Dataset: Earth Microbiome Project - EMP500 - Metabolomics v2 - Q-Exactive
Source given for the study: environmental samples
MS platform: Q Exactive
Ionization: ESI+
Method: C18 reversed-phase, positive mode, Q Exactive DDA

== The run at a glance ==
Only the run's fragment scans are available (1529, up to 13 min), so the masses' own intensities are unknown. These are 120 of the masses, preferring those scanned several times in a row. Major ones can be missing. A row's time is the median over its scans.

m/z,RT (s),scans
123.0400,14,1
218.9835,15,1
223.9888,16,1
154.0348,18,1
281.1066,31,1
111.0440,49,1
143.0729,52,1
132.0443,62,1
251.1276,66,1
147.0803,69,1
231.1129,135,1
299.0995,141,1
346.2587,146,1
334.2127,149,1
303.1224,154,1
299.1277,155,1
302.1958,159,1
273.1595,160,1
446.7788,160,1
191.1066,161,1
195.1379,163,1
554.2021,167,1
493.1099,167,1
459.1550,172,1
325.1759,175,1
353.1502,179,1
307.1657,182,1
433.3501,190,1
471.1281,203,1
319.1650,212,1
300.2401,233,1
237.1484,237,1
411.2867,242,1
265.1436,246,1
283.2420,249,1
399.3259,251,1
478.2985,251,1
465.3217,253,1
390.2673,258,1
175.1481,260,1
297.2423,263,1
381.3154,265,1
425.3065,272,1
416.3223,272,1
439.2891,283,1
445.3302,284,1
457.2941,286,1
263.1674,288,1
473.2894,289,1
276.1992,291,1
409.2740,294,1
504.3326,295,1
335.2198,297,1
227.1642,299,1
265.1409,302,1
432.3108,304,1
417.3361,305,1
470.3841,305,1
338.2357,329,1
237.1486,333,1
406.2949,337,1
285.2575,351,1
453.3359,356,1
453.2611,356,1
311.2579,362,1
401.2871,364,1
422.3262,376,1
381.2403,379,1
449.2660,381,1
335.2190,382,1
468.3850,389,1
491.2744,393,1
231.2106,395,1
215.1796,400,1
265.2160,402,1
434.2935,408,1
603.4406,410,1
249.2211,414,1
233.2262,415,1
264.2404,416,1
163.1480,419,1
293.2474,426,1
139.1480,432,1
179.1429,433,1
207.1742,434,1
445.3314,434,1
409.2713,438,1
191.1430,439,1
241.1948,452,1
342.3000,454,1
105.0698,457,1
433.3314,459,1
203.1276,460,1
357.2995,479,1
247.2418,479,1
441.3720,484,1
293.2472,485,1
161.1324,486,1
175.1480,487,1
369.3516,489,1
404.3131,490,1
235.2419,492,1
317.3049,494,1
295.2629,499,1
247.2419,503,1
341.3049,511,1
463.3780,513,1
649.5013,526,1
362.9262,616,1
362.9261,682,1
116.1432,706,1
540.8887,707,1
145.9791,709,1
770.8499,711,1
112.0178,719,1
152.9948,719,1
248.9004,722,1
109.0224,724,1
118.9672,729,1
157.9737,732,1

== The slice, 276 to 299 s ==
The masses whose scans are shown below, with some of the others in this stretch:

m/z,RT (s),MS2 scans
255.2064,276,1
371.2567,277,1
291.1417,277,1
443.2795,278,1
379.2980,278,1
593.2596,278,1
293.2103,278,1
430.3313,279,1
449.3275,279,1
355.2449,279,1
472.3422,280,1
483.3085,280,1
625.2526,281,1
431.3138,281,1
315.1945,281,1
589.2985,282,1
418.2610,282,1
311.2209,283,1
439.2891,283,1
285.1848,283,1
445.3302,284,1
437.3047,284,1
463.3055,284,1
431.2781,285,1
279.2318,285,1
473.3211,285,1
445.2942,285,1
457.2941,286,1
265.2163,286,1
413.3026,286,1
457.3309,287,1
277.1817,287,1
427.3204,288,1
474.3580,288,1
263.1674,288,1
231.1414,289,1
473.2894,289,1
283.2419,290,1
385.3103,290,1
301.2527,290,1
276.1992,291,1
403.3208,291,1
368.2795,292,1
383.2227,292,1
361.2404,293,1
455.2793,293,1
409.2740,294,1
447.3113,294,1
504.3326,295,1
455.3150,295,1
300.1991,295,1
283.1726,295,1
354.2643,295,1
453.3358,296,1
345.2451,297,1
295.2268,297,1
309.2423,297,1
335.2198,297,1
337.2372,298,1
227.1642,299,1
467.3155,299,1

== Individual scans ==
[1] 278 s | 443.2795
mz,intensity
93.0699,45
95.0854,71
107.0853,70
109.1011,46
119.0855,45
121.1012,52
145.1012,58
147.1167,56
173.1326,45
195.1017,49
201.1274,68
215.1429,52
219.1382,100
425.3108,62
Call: Best ion formula, uncertain: C27H39O5+.

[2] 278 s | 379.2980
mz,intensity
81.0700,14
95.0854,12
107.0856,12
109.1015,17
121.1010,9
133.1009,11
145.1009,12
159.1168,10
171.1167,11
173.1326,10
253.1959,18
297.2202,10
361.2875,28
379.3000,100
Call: Precursor loses H2O to 361.2875. Fragments with one fitting formula: 145.1009 C11H13+, 109.1015 C8H13+, 107.0856 C8H11+, 95.0854 C7H11+, 81.0700 C6H9+.

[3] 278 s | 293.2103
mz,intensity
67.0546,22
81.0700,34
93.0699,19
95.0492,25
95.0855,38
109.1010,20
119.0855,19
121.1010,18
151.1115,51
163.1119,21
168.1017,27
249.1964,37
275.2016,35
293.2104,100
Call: Best ion formula, uncertain: C18H29O3+.

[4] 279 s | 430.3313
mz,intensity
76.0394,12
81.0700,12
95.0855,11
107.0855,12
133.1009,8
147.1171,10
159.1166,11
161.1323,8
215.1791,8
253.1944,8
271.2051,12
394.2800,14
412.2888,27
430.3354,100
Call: Fragments with one fitting formula: 159.1166 C12H15+, 107.0855 C8H11+, 95.0855 C7H11+, 81.0700 C6H9+, 76.0394 C2H6NO2+.

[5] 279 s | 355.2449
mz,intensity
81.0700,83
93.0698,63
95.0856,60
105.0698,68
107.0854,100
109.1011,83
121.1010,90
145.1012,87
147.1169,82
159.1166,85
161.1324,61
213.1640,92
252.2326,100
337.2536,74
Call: Fragments with one fitting formula: 159.1166 C12H15+, 145.1012 C11H13+, 109.1011 C8H13+, 107.0854 C8H11+, 81.0700 C6H9+.

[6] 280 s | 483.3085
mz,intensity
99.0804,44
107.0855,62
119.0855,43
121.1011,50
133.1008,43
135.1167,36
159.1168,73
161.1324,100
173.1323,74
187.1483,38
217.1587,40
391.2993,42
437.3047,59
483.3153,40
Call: Composition C30H43O5+; not identified further.

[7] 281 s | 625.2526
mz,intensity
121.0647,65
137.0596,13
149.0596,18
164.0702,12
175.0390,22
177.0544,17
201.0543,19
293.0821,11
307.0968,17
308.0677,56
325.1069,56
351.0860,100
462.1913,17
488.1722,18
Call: [M+H]+ of C36H36N2O8; probably Grossamide or its isomer, COc1cc(C2Oc3c(OC)cc(C=CC(=O)NCCc4ccc(O)cc4)cc3C2C(=O)NCCc2ccc(O)cc2)ccc1O or a near isomer. Likely class: 2-arylbenzofuran flavonoids.
Candidates for C36H36N2O8 [M+H]+, with the chance of each:
Grossamide or its isomer, COc1cc(C2Oc3c(OC)cc(C=CC(=O)NCCc4ccc(O)cc4)cc3C2C(=O)NCCc2ccc(O)cc2)ccc1O 0.36
COc1cc(C=C(C(=O)NCCc2ccc(O)cc2)C(=Cc2ccc(O)c(OC)c2)C(=O)NCCc2ccc(O)cc2)ccc1O 0.05
COc1cc(O)cc(C2Oc3c(OC)cc(C=CC(=O)NCCc4ccc(O)cc4)cc3C2C(=O)NCCc2ccc(O)cc2)c1 0.03
none of these 0.56

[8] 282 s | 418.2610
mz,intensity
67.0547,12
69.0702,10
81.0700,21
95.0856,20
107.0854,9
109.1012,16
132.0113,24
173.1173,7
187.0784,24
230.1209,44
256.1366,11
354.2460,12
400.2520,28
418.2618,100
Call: Precursor loses CH2O2 + H2O to 354.2460. Best ion formula, uncertain: C21H40NO5S+.

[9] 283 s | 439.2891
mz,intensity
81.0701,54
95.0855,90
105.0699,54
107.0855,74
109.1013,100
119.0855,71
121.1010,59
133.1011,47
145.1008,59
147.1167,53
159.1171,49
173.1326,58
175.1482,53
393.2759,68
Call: Fragments with one fitting formula: 145.1008 C11H13+, 119.0855 C9H11+, 109.1013 C8H13+, 107.0855 C8H11+, 95.0855 C7H11+. Tentative formulas, best first: C21H43O9+ 0.18.

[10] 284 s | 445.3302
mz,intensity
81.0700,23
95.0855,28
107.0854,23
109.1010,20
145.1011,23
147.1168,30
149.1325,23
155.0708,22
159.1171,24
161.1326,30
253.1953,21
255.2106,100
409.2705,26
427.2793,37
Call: Best ion formula, uncertain: C28H45O4+.

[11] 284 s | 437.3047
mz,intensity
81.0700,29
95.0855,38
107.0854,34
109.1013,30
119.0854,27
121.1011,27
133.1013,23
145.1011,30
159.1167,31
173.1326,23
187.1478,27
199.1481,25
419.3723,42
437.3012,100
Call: Fragments with one fitting formula: 159.1167 C12H15+, 145.1011 C11H13+, 109.1013 C8H13+, 107.0854 C8H11+, 95.0855 C7H11+.

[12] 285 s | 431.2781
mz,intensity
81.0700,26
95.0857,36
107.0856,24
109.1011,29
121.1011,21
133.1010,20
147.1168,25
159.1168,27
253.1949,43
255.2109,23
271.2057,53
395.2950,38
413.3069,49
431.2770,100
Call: [M+Na]+ of C24H40O5; a weak lead is cholic acid, CC(CCC(=O)O)C1CCC2C3C(O)CC4CC(O)CCC4(C)C3CC(O)C12C or something close to it. Likely class: Steroids and steroid derivatives. This scan alone may not settle the call.

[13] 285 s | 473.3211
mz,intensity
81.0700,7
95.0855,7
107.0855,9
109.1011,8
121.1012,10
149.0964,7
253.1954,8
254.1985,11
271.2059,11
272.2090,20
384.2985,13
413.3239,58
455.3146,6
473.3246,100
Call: Fragments with one fitting formula: 149.0964 C10H13O+, 109.1011 C8H13+, 107.0855 C8H11+, 95.0855 C7H11+, 81.0700 C6H9+.

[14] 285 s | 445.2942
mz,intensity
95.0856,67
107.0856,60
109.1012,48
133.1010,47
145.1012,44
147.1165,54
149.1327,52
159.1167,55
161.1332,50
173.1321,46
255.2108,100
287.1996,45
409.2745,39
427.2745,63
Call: Best ion formula, uncertain: C27H41O5+.

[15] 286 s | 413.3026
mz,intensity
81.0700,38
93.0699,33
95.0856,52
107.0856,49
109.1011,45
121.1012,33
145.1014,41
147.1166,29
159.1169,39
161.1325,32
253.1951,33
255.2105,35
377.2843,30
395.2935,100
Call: Fragments with one fitting formula: 159.1169 C12H15+, 145.1014 C11H13+, 109.1011 C8H13+, 107.0856 C8H11+, 95.0856 C7H11+.

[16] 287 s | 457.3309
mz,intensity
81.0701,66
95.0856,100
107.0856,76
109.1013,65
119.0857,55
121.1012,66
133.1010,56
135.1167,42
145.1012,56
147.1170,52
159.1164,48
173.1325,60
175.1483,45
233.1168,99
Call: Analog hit: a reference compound | CC(C(O)C=CC(C)(C)O)C1CCC2(C)C3C(=O)C=C4C(CCC(O)C4(C)C)C3(C)CCC12C | [M+H]+ | delta -16.0313 | -CH4. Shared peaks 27, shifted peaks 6. Formula C29H44O4, [M+H]+. The formula is firmer than the structure.

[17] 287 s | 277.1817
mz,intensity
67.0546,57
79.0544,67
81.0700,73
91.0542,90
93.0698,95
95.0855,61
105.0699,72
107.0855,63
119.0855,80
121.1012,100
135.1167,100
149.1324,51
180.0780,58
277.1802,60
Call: Best ion formula, uncertain: C17H25O3+.

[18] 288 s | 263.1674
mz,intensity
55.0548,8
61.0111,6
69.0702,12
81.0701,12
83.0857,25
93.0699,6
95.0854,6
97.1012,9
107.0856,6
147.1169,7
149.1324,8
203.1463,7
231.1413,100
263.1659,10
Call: Precursor loses CH4O to 231.1413. Fragments with one fitting formula: 97.1012 C7H13+, 83.0857 C6H11+, 69.0702 C5H9+. Tentative formulas, best first: C13H27O3S+ 0.86. Top candidate: [M+H]+ of C13H26O3S.

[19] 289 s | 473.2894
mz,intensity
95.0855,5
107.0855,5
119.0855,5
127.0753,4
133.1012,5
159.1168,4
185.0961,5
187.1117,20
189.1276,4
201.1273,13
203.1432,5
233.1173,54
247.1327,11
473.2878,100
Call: Composition C28H41O6+; not identified further.

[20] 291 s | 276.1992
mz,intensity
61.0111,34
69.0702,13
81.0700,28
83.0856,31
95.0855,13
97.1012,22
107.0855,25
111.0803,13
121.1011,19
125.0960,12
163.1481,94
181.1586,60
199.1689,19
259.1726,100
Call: Precursor loses NH3 to 259.1726. Fragments with one fitting formula: 97.1012 C7H13+, 83.0856 C6H11+, 69.0702 C5H9+. Tentative formulas, best first: C14H30NO2S+ 0.89. Top candidate: [M+H]+ of C14H29NO2S.

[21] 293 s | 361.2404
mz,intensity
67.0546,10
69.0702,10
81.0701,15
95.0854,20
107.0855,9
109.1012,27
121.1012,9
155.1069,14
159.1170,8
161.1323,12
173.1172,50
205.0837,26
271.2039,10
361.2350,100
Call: Fragments with one fitting formula: 173.1172 C9H17O3+, 155.1069 C9H15O2+, 109.1012 C8H13+, 95.0854 C7H11+, 81.0701 C6H9+.

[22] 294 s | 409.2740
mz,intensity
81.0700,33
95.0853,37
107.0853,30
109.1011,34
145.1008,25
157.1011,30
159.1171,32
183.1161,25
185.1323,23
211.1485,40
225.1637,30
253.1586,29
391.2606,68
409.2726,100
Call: Best ion formula, uncertain: C27H37O3+.

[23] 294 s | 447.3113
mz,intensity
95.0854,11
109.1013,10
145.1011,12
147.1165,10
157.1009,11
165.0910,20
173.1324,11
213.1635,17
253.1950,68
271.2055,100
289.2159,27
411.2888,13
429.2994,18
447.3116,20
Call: Likely formula C27H42O5 ([M+H]+, ion C27H43O5+).

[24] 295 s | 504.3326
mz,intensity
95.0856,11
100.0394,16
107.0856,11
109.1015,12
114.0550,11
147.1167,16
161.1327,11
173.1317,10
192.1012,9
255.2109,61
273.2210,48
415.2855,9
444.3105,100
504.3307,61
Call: Precursor loses C2H4O2 to 444.3105. Likely formula C29H45NO6 ([M+H]+, ion C29H46NO6+). Likely class: Steroids and steroid derivatives.
Candidates for C29H45NO6 [M+H]+, with the chance of each:
CC(=O)OC1CC(C(=O)O)CNC12OC1CC3C4CCC5CC(O)CCC5(C)C4CCC3(C)C1C2C (in silico) 0.11
none of these 0.89

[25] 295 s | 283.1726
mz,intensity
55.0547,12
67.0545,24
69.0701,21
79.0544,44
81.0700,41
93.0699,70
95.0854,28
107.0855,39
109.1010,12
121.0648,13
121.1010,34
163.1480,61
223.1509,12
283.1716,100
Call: Composition C16H27O2S+; not identified further. Another ion of the same compound would help confirm this.

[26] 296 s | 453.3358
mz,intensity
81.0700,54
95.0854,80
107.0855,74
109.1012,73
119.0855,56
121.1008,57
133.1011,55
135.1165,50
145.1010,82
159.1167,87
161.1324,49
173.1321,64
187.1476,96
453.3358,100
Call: Composition C30H45O3+; not identified further.

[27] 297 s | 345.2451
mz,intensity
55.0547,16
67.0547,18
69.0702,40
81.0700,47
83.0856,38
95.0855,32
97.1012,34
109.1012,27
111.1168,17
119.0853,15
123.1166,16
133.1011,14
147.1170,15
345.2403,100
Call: Fragments with one fitting formula: 97.1012 C7H13+, 95.0855 C7H11+, 83.0856 C6H11+, 81.0700 C6H9+, 69.0702 C5H9+. Tentative formulas, best first: C19H37O3S+ 0.32.

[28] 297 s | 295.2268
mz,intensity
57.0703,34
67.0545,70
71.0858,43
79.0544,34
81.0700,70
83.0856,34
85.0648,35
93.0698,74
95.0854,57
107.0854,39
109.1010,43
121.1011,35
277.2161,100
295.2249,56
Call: Composition C18H31O3+; not identified further.

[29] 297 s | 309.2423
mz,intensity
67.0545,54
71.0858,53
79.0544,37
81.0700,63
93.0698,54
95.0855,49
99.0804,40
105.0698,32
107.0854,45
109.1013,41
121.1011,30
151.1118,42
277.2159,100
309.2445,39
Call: Precursor loses CH4O to 277.2159. A weak lead: FA 18:3;O methyl ester, C19H32O3, [M+H]+.

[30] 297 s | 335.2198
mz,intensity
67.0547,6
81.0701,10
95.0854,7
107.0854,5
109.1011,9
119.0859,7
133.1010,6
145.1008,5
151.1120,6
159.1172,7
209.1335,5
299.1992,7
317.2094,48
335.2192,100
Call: Precursor loses H2O to 317.2094, 2 H2O to 299.1992. Best ion formula, uncertain: C18H32NaO4+. This scan alone may not settle the call.

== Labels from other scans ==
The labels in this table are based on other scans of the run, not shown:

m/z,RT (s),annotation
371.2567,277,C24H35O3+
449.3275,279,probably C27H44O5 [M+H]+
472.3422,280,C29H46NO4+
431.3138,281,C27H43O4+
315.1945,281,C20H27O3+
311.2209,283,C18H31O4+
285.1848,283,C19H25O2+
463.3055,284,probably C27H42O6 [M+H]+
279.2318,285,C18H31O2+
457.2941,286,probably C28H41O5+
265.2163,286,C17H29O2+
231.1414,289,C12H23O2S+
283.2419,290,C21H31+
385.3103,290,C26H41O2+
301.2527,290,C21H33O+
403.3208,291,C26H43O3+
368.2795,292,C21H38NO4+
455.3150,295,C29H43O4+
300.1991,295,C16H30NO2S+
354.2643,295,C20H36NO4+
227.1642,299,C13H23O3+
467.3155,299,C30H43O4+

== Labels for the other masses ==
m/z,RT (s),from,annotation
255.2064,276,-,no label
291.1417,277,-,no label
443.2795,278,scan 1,tentatively C27H39O5+
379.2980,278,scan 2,no label
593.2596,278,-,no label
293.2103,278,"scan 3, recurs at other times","tentatively C18H29O3+ (perhaps background, or a peak's tail)"
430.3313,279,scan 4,no label
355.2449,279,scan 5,no label
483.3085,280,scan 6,C30H43O5+
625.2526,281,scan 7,"likely Grossamide or its isomer, C36H36N2O8 [M+H]+"
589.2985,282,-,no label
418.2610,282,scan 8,tentatively C21H40NO5S+
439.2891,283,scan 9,no label
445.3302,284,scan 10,tentatively C28H45O4+
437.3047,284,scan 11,no label
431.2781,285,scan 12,"tentatively cholic acid or an isomer, C24H40O5 [M+Na]+"
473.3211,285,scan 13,no label
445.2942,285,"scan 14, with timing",probably [M+H-H2O]+ of the molecule that gives 463.3055 (C27H42O6)
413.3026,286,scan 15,no label
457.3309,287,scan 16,probably C29H44O4 [M+H]+
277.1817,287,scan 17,tentatively C17H25O3+
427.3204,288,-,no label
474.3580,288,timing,probably [M+NH4]+ of the molecule that gives 457.3309 (C29H44O4)
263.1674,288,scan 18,no label
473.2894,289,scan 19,C28H41O6+
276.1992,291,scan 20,no label
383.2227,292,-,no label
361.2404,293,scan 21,no label
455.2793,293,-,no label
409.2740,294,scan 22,tentatively C27H37O3+
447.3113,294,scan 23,probably C27H42O5 [M+H]+
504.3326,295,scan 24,probably C29H45NO6 [M+H]+
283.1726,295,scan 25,probably C16H27O2S+
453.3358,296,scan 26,C30H45O3+
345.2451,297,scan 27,no label
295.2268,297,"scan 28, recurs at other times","C18H31O3+ (perhaps background, or a peak's tail)"
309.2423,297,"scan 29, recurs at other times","tentatively FA 18:3;O methyl ester, C19H32O3 [M+H]+ (perhaps background, or a peak's tail)"
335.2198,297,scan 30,tentatively C18H32NaO4+
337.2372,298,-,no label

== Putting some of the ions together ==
- At 284 s, 2 masses probably come from one molecule, C27H42O6: 463.3055 [M+H]+ and 445.2942 [M+H-H2O]+.
- At 287 s, 2 masses probably come from one molecule, C29H44O4: 457.3309 [M+H]+ and 474.3580 [M+NH4]+.